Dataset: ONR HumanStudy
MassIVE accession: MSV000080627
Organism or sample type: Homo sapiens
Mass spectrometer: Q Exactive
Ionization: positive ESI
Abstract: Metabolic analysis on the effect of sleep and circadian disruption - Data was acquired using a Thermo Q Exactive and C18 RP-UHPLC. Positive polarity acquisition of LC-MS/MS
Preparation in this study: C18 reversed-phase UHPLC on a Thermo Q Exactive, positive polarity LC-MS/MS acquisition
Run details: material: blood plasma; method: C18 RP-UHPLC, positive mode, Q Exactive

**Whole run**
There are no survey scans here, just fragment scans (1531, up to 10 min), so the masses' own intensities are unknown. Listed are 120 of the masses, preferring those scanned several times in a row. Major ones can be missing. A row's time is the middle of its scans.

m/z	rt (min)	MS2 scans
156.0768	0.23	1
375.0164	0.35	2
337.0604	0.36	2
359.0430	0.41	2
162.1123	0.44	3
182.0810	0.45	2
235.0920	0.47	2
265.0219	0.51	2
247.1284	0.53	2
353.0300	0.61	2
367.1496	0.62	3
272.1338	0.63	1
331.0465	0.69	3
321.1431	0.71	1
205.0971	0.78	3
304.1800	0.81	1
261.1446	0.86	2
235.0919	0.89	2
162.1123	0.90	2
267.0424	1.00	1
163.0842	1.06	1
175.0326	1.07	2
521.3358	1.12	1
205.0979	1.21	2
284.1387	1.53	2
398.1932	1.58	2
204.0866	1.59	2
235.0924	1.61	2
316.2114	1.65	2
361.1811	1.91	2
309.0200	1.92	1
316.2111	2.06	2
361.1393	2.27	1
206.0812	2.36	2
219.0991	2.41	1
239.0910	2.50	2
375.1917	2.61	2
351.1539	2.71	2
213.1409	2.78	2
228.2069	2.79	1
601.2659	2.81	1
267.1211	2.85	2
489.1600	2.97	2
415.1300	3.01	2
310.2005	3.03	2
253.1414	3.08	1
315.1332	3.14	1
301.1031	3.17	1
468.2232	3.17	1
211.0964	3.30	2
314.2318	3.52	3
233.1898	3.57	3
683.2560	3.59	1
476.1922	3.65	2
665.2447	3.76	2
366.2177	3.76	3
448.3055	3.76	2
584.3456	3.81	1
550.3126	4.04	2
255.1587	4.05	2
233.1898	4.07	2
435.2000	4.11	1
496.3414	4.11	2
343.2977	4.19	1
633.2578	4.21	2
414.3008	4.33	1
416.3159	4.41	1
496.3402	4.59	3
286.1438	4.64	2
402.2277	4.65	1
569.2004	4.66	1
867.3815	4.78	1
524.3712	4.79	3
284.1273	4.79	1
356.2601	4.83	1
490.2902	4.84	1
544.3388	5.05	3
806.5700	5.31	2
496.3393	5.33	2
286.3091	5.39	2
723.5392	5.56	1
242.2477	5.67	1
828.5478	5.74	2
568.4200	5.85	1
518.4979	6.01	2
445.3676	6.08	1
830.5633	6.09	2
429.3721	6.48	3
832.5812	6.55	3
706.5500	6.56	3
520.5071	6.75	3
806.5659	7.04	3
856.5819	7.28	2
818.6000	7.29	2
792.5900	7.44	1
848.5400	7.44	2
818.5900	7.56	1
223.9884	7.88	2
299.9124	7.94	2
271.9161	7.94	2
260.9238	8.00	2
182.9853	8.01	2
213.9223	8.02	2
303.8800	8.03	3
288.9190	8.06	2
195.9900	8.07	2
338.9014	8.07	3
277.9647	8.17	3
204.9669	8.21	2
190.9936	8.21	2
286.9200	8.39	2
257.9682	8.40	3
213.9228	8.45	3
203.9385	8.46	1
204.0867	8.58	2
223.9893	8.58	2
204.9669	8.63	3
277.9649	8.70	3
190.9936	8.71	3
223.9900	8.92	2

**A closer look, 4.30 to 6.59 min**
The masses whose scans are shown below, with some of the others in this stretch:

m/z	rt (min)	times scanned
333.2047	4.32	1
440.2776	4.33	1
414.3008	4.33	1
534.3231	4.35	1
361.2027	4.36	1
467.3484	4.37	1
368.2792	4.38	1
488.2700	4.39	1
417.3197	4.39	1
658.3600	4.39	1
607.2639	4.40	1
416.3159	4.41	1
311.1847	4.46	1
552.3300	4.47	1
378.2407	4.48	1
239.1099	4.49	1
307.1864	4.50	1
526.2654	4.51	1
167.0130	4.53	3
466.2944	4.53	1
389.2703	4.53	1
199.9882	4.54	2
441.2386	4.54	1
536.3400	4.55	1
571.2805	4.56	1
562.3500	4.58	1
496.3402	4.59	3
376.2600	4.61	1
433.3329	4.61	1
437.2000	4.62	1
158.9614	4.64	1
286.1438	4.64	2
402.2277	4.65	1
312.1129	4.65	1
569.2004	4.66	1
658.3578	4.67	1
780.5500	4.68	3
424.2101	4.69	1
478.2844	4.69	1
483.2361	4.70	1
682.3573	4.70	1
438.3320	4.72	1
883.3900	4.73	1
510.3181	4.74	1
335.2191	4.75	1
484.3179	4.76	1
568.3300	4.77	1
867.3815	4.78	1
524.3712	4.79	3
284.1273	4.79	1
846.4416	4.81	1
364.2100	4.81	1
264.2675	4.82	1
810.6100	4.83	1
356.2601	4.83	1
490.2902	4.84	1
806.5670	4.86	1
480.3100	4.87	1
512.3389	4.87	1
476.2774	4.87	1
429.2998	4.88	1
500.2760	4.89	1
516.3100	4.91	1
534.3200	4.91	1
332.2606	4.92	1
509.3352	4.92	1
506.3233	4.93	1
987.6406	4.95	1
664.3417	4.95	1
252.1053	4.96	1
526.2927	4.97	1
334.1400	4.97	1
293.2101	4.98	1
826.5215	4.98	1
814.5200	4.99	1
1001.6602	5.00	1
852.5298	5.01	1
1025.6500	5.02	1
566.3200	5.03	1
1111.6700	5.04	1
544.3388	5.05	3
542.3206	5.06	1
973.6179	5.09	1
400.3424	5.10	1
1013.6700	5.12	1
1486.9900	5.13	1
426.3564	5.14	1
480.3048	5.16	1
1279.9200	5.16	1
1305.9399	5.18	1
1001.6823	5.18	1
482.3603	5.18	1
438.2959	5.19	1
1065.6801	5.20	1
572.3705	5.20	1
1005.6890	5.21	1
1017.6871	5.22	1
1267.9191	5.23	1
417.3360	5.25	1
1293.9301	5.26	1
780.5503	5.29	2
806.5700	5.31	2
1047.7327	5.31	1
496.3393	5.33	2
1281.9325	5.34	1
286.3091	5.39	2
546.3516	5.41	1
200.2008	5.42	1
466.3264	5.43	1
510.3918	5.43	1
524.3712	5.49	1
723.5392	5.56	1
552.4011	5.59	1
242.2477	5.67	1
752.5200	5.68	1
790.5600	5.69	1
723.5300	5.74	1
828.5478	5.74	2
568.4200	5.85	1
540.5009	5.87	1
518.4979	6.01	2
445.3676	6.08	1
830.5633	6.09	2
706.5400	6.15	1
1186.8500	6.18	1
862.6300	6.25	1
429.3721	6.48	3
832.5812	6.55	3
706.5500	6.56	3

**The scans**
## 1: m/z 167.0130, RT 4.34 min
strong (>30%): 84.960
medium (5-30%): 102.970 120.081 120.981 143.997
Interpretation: Reads as inorganic or metal-containing ion. Confidence 0.80.

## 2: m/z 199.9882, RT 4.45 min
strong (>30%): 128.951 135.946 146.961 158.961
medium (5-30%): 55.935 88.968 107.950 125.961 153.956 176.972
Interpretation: Reads as inorganic or metal-containing ion. Confidence 0.80.

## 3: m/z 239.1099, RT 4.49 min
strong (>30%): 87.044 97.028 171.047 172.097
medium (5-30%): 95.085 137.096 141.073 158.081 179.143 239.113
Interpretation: Neutral losses: C5H8 to 171.047. By mass alone: 95.085 C7H11+, 87.044 C4H7O2+. Formula: undetermined. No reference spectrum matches.

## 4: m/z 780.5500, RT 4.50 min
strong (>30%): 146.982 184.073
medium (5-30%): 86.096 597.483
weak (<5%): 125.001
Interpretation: Likely the lipid PC 36:5 (C44H78NO8P, [M+H]+). Confidence 0.82.
Fragment ions:
- 86.096: C5H12N+
- 184.073: C5H15NO4P+
- 597.483: C32H70O7P+

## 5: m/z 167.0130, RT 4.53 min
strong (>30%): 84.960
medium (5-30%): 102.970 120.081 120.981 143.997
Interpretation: Reads as inorganic or metal-containing ion. Confidence 0.80.

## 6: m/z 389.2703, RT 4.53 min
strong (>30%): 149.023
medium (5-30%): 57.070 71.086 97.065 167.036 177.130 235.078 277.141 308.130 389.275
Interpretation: Ion formula C24H37O4+; adduct and structure open. This scan alone may not settle the call. Confidence 0.96.
Fragment ions:
- 57.070: C4H9+
- 71.086: C5H11+
- 97.065: C6H9O+
- 149.023: C8H5O3+

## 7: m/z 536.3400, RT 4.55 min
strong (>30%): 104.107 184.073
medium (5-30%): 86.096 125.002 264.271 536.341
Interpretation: By mass alone: 104.107 C5H14NO+, 86.096 C5H12N+. Commonly read as 104.107 (choline), though other structures fit. Formula: undetermined. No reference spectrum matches.

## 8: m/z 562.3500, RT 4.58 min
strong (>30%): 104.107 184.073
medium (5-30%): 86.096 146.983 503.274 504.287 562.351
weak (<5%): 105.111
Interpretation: Tentatively the lipid LPC 18:0;O (C26H54NO8P, [M+Na]+). Confidence 0.88.
Fragment ions:
- 86.096: C5H12N+
- 104.107: C5H14NO+
- 146.983: C4H4O4P+
- 503.274: C23H45NaO8P+
- 562.351: C26H54NNaO8P+ precursor

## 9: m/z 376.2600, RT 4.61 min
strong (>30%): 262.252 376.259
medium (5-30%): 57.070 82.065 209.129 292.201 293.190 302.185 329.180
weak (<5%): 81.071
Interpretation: Ion formula probably C21H34N3O3+. This spectrum alone may not be enough to confirm it. Confidence 0.60.
Fragment ions:
- 57.070: C4H9+
- 81.071: C6H9+
- 82.065: C5H8N+
- 209.129: C11H17N2O2+
- 262.252: C18H32N+
- 292.201: C16H26N3O2+
- 302.185: C17H24N3O2+
- 376.259: C21H34N3O3+ precursor
Possible structures for C21H33N3O3 [M+H]+ (probability):
- CC(C)(C)C(=O)Nc1cc(NC(=O)C(C)(C)C)cc(NC(=O)C(C)(C)C)c1 (0.22)
- CC(C)(C)C(=O)Nc1cccc(NC(=O)C(C)(C)C)c1NC(=O)C(C)(C)C (0.03)
- none of these (0.75)

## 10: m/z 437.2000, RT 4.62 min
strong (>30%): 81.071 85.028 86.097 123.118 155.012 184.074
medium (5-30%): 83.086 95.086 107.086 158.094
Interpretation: By mass alone: 123.118 C9H15+, 107.086 C8H11+, 95.086 C7H11+, 86.097 C5H12N+, 85.028 C4H5O2+, 83.086 C6H11+, 81.071 C6H9+. Formula: undetermined. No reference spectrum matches.

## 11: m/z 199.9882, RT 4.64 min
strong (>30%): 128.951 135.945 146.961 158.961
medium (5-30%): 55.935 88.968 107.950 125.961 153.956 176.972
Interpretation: Reads as inorganic or metal-containing ion. Confidence 0.80.

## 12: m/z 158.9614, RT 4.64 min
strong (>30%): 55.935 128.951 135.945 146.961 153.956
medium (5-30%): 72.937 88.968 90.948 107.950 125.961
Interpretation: Reads as salt cluster ion. Confidence 0.80.

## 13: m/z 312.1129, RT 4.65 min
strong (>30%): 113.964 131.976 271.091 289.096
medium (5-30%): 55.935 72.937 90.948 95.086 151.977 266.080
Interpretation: By mass alone: 95.086 C7H11+. Formula: undetermined. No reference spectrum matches.

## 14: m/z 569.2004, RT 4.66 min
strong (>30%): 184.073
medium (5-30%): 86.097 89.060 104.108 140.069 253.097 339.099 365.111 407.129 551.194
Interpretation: By mass alone: 104.108 C5H14NO+, 89.060 C4H9O2+, 86.097 C5H12N+. Formula: undetermined. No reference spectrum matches.

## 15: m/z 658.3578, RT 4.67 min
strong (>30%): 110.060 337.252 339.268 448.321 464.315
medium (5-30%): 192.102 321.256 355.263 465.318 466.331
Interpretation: Formula: undetermined. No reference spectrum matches.

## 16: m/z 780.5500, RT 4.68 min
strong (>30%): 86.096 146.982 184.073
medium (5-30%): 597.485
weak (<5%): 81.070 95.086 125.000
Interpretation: Likely the lipid PC 36:5 (C44H78NO8P, [M+H]+). Confidence 0.81.
Fragment ions:
- 81.070: C6H9+
- 86.096: C5H12N+
- 95.086: C7H11+
- 125.000: C2H6O4P+
- 184.073: C5H15NO4P+

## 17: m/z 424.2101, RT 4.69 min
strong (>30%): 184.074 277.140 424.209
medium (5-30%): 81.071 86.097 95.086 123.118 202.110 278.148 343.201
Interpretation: By mass alone: 123.118 C9H15+, 95.086 C7H11+, 86.097 C5H12N+, 81.071 C6H9+. Formula: undetermined. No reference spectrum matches.

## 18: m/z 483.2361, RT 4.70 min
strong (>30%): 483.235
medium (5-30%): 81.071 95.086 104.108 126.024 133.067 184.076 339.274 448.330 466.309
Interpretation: By mass alone: 95.086 C7H11+, 81.071 C6H9+. Formula: undetermined. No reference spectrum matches.

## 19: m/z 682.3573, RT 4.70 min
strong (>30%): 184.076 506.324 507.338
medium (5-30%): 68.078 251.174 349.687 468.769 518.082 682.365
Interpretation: Neutral losses: C6H8O6 to 506.324. Ranked ion formulas (unconfirmed): C38H52NO10+, score 0.21. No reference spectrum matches.

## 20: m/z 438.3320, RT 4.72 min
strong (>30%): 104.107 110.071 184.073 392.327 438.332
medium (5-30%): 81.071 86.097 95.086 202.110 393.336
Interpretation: Neutral losses: CH2O2 to 392.327. Ranked ion formulas (unconfirmed): C24H44N3O4+, score 0.88. Top candidate: [M+H]+ of C24H43N3O4. Under C24H44N3O4+: assigned ions: 392.327 C23H42N3O2+, 110.071 C5H8N3+, 104.107 C5H14NO+, 95.086 C7H11+, 86.097 C5H12N+, 81.071 C6H9+. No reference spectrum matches.

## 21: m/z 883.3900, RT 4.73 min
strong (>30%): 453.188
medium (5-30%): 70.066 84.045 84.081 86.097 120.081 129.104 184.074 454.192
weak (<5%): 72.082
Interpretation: By mass alone: 120.081 C8H10N+, 86.097 C5H12N+, 84.081 C5H10N+, 84.045 C4H6NO+, 70.066 C4H8N+. Formula: undetermined. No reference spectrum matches.

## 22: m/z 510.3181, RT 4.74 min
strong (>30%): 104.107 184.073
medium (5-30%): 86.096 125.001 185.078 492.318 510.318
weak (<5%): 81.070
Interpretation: Tentatively the lipid LPC 16:1;O (C24H48NO8P, [M+H]+). Confidence 0.94.
Fragment ions:
- 81.070: C6H9+
- 86.096: C5H12N+
- 104.107: C5H14NO+
- 184.073: C5H15NO4P+
- 510.318: C24H49NO8P+ precursor

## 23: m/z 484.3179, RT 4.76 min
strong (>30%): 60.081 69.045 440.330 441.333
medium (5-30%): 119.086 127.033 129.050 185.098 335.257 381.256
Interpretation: By mass alone: 119.086 C9H11+, 69.045 C3H5N2+, 60.081 C3H10N+. Formula: undetermined. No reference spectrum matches.

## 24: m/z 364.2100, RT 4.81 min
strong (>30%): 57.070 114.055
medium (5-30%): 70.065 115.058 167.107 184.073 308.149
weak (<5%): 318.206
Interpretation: Ranked ion formulas (unconfirmed): C20H30NO5+, score 0.62. Top candidate: [M+H]+ of C20H29NO5. Under C20H30NO5+: fragment formulas: 318.206 C19H28NO3+, 308.149 C16H22NO5+, 167.107 C10H15O2+, 114.055 C5H8NO2+, 70.065 C4H8N+, 57.070 C4H9+. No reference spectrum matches.

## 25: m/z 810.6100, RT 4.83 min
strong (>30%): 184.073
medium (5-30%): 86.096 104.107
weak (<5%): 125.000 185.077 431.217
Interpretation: By mass alone: 104.107 C5H14NO+, 86.096 C5H12N+. Formula: undetermined. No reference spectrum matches.

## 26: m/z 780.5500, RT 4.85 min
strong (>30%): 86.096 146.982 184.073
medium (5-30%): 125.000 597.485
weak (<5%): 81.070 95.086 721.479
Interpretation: Tentatively the lipid PC 36:5 (C44H78NO8P, [M+H]+). Confidence 0.68.
Fragment ions:
- 81.070: C6H9+
- 86.096: C5H12N+
- 95.086: C7H11+
- 125.000: C2H6O4P+
- 184.073: C5H15NO4P+
- 721.479: C41H70O8P+

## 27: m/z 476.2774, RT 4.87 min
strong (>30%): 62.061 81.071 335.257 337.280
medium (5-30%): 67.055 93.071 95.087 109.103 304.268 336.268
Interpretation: Ion formula C23H43NO7P+; adduct and structure open. This scan alone may not settle the call.

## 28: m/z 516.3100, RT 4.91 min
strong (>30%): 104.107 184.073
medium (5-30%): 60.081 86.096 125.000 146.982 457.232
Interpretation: Tentatively the lipid LPC 18:4 (C26H46NO7P, [M+H]+). Confidence 0.69.
Fragment ions:
- 60.081: C3H10N+
- 86.096: C5H12N+
- 104.107: C5H14NO+
- 125.000: C2H6O4P+
- 184.073: C5H15NO4P+
- 457.232: C23H38O7P+

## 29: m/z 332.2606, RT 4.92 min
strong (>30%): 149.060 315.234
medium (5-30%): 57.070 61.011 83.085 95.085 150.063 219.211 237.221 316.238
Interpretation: Neutral losses: NH3 to 315.234. By mass alone: 95.085 C7H11+, 83.085 C6H11+, 57.070 C4H9+. Ranked ion formulas (unconfirmed): C18H38NO2S+, score 0.25. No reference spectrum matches.

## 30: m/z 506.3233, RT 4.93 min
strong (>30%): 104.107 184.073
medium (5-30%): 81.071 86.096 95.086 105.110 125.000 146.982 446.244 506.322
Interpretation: Ion C25H49NO7P+, likely [M+H]+ of C25H48NO7P; structure open. Confidence 0.96. Likely class: Glycerophospholipids.
Fragment ions:
- 81.071: C6H9+
- 86.096: C5H12N+
- 95.086: C7H11+
- 104.107: C5H14NO+
- 125.000: C2H6O4P+
- 184.073: C5H15NO4P+
- 506.322: C25H49NO7P+ precursor

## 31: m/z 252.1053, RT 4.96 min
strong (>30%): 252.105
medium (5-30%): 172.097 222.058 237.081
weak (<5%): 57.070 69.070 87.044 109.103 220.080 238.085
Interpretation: Neutral losses: CH4O to 220.080. By mass alone: 87.044 C4H7O2+, 69.070 C5H9+, 57.070 C4H9+. Ranked ion formulas (unconfirmed): C13H18NO2S+, score 0.44. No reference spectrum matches.

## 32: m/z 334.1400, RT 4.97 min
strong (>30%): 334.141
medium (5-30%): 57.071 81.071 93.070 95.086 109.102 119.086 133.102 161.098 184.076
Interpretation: By mass alone: 119.086 C9H11+, 95.086 C7H11+, 93.070 C7H9+, 81.071 C6H9+, 57.071 C4H9+. Formula: undetermined. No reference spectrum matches.

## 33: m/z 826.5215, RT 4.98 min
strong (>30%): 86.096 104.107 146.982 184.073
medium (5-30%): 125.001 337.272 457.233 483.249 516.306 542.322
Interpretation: By mass alone: 104.107 C5H14NO+, 86.096 C5H12N+. Commonly read as 104.107 (choline), though other structures fit. Formula: undetermined. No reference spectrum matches.

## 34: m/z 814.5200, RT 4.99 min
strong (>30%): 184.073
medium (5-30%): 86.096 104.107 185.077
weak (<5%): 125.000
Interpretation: Ion formula probably C43H77NO11P+. Confidence 0.68. Likely class: Glycerophospholipids.
Fragment ions:
- 86.096: C5H12N+
- 104.107: C5H14NO+
- 125.000: C2H6O4P+
- 184.073: C5H15NO4P+

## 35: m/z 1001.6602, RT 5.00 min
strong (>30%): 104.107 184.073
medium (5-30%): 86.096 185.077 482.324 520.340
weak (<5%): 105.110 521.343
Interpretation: By mass alone: 104.107 C5H14NO+, 86.096 C5H12N+. Commonly read as 104.107 (choline), though other structures fit. Formula: undetermined. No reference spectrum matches.

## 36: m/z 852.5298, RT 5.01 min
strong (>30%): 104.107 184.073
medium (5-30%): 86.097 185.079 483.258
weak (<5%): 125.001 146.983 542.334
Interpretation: Ion formula probably C44H80NNaO11P+. This scan alone may not settle the call. Confidence 0.68.
Fragment ions:
- 86.097: C5H12N+
- 104.107: C5H14NO+
- 146.983: C4H4O4P+

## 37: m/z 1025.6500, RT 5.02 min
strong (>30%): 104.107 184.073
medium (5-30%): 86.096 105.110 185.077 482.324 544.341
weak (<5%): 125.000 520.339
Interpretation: By mass alone: 104.107 C5H14NO+, 86.096 C5H12N+. Commonly read as 104.107 (choline), though other structures fit. Formula: undetermined. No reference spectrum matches.

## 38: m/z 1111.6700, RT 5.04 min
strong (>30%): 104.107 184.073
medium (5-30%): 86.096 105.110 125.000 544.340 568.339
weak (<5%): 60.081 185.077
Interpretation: By mass alone: 104.107 C5H14NO+, 86.096 C5H12N+. Commonly read as 104.107 (choline), though other structures fit. Formula: undetermined. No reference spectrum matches.

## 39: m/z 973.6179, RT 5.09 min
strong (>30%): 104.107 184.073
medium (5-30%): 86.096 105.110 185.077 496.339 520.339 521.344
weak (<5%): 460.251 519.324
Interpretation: By mass alone: 104.107 C5H14NO+, 86.096 C5H12N+. Commonly read as 104.107 (choline), though other structures fit. Formula: undetermined. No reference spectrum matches.

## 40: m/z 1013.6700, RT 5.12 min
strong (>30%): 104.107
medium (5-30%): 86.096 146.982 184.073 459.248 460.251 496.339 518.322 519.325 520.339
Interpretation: By mass alone: 104.107 C5H14NO+, 86.096 C5H12N+. Commonly read as 104.107 (choline), though other structures fit. Formula: undetermined. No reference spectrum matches.

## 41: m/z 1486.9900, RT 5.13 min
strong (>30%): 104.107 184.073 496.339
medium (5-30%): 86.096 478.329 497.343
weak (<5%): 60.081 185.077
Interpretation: By mass alone: 104.107 C5H14NO+, 86.096 C5H12N+. Commonly read as 104.107 (choline), though other structures fit. Formula: undetermined. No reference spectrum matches.

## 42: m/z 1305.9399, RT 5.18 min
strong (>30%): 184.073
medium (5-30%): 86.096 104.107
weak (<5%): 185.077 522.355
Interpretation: By mass alone: 104.107 C5H14NO+, 86.096 C5H12N+. Commonly read as 104.107 (choline), though other structures fit. Formula: undetermined. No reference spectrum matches.

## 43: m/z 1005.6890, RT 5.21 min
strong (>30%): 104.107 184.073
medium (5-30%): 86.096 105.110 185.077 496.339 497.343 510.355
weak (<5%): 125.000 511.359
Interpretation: By mass alone: 104.107 C5H14NO+, 86.096 C5H12N+. Commonly read as 104.107 (choline), though other structures fit. Formula: undetermined. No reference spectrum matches.

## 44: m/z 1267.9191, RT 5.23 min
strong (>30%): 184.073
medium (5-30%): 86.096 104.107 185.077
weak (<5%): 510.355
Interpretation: By mass alone: 104.107 C5H14NO+, 86.096 C5H12N+. Commonly read as 104.107 (choline), though other structures fit. Formula: undetermined. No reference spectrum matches.

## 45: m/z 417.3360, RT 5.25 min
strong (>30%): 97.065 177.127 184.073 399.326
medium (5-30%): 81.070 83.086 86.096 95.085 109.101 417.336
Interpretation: Neutral losses: H2O to 399.326. By mass alone: 109.101 C8H13+, 95.085 C7H11+, 86.096 C5H12N+, 83.086 C6H11+, 81.070 C6H9+. Formula: undetermined. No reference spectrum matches.

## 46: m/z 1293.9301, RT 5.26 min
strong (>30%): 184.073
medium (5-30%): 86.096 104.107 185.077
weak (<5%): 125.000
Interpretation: By mass alone: 104.107 C5H14NO+, 86.096 C5H12N+. Commonly read as 104.107 (choline), though other structures fit. Formula: undetermined. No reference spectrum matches.

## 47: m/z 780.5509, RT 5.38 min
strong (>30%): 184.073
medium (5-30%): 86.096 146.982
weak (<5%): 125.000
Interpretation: Tentatively the lipid PC 36:5 (C44H78NO8P, [M+H]+). Confidence 0.68.
Fragment ions:
- 86.096: C5H12N+
- 125.000: C2H6O4P+
- 184.073: C5H15NO4P+

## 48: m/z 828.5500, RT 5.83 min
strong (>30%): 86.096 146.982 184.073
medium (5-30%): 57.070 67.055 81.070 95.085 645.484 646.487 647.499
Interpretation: Ion C46H80NNaO8P+, likely [M+Na]+ of C46H80NO8P; structure open. Confidence 0.84. Likely class: Glycerophospholipids.
Fragment ions:
- 57.070: C4H9+
- 67.055: C5H7+
- 81.070: C6H9+
- 86.096: C5H12N+
- 95.085: C7H11+
- 146.982: C2H5NaO4P+

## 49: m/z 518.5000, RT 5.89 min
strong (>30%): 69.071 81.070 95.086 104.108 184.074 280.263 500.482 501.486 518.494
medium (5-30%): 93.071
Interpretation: By mass alone: 104.108 C5H14NO+, 95.086 C7H11+, 93.071 C7H9+, 81.070 C6H9+, 69.071 C5H9+. Commonly read as 104.108 (choline), though other structures fit. Formula: undetermined. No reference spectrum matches.

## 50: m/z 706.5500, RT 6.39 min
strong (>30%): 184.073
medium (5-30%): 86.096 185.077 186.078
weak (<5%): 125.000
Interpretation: By mass alone: 86.096 C5H12N+. Ranked ion formulas (unconfirmed): C37H77N3O7P+, score 0.16. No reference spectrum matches.

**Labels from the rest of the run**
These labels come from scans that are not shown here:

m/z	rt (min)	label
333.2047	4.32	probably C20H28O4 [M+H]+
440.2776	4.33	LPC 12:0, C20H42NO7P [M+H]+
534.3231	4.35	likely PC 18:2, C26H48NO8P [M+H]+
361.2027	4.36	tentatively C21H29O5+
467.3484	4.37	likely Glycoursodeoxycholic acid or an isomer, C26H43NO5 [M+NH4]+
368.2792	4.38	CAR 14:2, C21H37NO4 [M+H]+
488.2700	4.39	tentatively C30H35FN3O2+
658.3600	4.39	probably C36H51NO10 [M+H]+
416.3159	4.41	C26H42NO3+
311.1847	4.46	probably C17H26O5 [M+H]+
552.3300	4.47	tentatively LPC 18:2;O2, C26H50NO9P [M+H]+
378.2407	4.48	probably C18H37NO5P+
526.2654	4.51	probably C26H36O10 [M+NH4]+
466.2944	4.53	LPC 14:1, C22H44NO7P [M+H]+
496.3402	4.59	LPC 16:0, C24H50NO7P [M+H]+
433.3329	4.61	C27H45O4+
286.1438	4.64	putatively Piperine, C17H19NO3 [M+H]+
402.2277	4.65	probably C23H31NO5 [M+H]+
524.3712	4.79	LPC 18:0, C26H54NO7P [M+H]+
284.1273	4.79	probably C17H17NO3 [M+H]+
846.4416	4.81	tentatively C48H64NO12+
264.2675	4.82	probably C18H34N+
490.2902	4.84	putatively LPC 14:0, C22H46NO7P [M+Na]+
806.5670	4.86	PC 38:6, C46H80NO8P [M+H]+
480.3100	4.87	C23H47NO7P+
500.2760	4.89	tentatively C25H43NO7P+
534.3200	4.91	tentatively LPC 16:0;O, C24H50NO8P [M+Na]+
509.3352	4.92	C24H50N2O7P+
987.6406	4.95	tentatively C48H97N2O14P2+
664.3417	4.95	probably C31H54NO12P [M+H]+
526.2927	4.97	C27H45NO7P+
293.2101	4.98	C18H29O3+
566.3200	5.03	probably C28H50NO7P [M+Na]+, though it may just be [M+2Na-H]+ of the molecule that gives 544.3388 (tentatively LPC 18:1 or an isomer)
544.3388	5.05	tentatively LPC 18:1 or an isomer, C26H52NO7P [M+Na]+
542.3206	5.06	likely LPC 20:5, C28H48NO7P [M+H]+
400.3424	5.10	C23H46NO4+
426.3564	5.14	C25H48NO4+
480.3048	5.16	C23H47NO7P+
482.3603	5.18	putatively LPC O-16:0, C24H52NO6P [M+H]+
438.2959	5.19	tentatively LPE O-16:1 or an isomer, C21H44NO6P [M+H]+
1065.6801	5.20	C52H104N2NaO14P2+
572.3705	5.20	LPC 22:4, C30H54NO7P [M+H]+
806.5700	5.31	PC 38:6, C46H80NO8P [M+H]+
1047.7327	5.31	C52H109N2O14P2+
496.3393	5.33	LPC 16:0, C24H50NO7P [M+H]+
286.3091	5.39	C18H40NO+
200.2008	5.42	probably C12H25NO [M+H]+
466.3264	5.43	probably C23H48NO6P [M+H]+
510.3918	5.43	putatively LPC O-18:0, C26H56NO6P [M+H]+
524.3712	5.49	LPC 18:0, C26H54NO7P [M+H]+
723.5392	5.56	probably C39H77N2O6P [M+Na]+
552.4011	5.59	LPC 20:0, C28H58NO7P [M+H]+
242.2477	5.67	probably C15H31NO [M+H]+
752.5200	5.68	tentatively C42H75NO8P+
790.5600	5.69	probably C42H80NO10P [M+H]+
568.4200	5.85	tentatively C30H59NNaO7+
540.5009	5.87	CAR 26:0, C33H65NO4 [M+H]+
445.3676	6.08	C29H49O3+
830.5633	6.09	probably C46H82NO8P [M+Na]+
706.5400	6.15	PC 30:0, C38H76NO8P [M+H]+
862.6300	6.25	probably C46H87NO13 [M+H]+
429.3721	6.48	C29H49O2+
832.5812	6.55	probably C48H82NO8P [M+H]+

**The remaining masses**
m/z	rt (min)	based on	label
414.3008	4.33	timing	probably [M+H-2H2O]+ of the molecule that gives 467.3484 (likely Glycoursodeoxycholic acid or an isomer)
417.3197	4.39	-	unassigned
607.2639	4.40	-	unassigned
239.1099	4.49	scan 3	unassigned
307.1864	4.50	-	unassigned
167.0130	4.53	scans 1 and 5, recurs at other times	probably an inorganic or metal-containing ion (perhaps background, or a peak's tail)
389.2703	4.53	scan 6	probably C24H37O4+
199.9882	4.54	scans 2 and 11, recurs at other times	probably an inorganic or metal-containing ion (perhaps background, or a peak's tail)
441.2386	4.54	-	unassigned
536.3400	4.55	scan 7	unassigned
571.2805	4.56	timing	probably [2M+H]+ of the molecule that gives 286.1438 (putatively Piperine)
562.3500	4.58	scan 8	tentatively LPC 18:0;O, C26H54NO8P [M+Na]+
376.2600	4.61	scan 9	tentatively C21H34N3O3+
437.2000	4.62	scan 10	unassigned
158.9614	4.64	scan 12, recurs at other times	probably a salt cluster ion (perhaps background, or a peak's tail)
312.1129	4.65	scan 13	unassigned
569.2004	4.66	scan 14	unassigned
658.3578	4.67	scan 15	unassigned
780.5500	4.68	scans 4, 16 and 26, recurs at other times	likely PC 36:5, C44H78NO8P [M+H]+ (perhaps background, or a peak's tail)
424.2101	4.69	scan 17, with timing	probably [M+Na]+ of the molecule that gives 402.2277 (C23H31NO5)
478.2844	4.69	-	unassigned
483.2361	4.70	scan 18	unassigned
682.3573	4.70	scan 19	unassigned
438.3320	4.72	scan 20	unassigned
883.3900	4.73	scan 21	unassigned
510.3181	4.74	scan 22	tentatively LPC 16:1;O, C24H48NO8P [M+H]+
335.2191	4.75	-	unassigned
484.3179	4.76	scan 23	unassigned
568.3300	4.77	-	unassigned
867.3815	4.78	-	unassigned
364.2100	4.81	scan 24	unassigned
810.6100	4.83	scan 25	unassigned
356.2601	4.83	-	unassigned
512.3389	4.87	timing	probably [M+H]+ of the molecule that gives 534.3200 (tentatively LPC 16:0;O)
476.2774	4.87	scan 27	probably C23H43NO7P+
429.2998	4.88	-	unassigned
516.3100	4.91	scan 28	tentatively LPC 18:4, C26H46NO7P [M+H]+
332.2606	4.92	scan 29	unassigned
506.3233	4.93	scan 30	probably C25H48NO7P [M+H]+
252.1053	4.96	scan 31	unassigned
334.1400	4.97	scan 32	unassigned
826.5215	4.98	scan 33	unassigned
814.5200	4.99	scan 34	tentatively C43H77NO11P+
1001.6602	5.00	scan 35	unassigned
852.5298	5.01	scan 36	tentatively C44H80NNaO11P+
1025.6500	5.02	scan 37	unassigned
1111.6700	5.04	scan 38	unassigned
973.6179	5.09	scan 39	unassigned
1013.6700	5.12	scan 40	unassigned
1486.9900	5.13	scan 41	unassigned
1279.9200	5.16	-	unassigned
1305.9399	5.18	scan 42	unassigned
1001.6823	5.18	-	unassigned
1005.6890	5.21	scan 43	unassigned
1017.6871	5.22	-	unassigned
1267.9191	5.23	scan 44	unassigned
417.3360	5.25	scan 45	unassigned
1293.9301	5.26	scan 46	unassigned
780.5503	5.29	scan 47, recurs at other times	tentatively PC 36:5, C44H78NO8P [M+H]+ (perhaps background, or a peak's tail)
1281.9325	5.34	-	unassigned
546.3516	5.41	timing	probably [M+Na]+ of the molecule that gives 524.3712 (LPC 18:0)
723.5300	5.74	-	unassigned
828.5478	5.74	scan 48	probably C46H80NO8P [M+Na]+
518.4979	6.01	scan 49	unassigned
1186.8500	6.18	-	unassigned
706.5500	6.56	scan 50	unassigned

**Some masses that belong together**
- At 4.37 min, 2 masses probably come from one molecule, likely Glycoursodeoxycholic acid or an isomer (C26H43NO5): 467.3484 [M+NH4]+ and 414.3008 [M+H-2H2O]+.
- At 4.64 min, 2 masses probably come from one molecule, putatively Piperine (C17H19NO3): 286.1438 [M+H]+ and 571.2805 [2M+H]+.
- At 4.65 min, 2 masses probably come from one molecule, C23H31NO5: 402.2277 [M+H]+ and 424.2101 [M+Na]+.
- At 4.91 min, 2 masses probably come from one molecule, tentatively LPC 16:0;O (C24H50NO8P): 534.3200 [M+Na]+ and 512.3389 [M+H]+.
- At 5.49 min, 2 masses probably come from one molecule, LPC 18:0 (C26H54NO7P): 524.3712 [M+H]+ and 546.3516 [M+Na]+.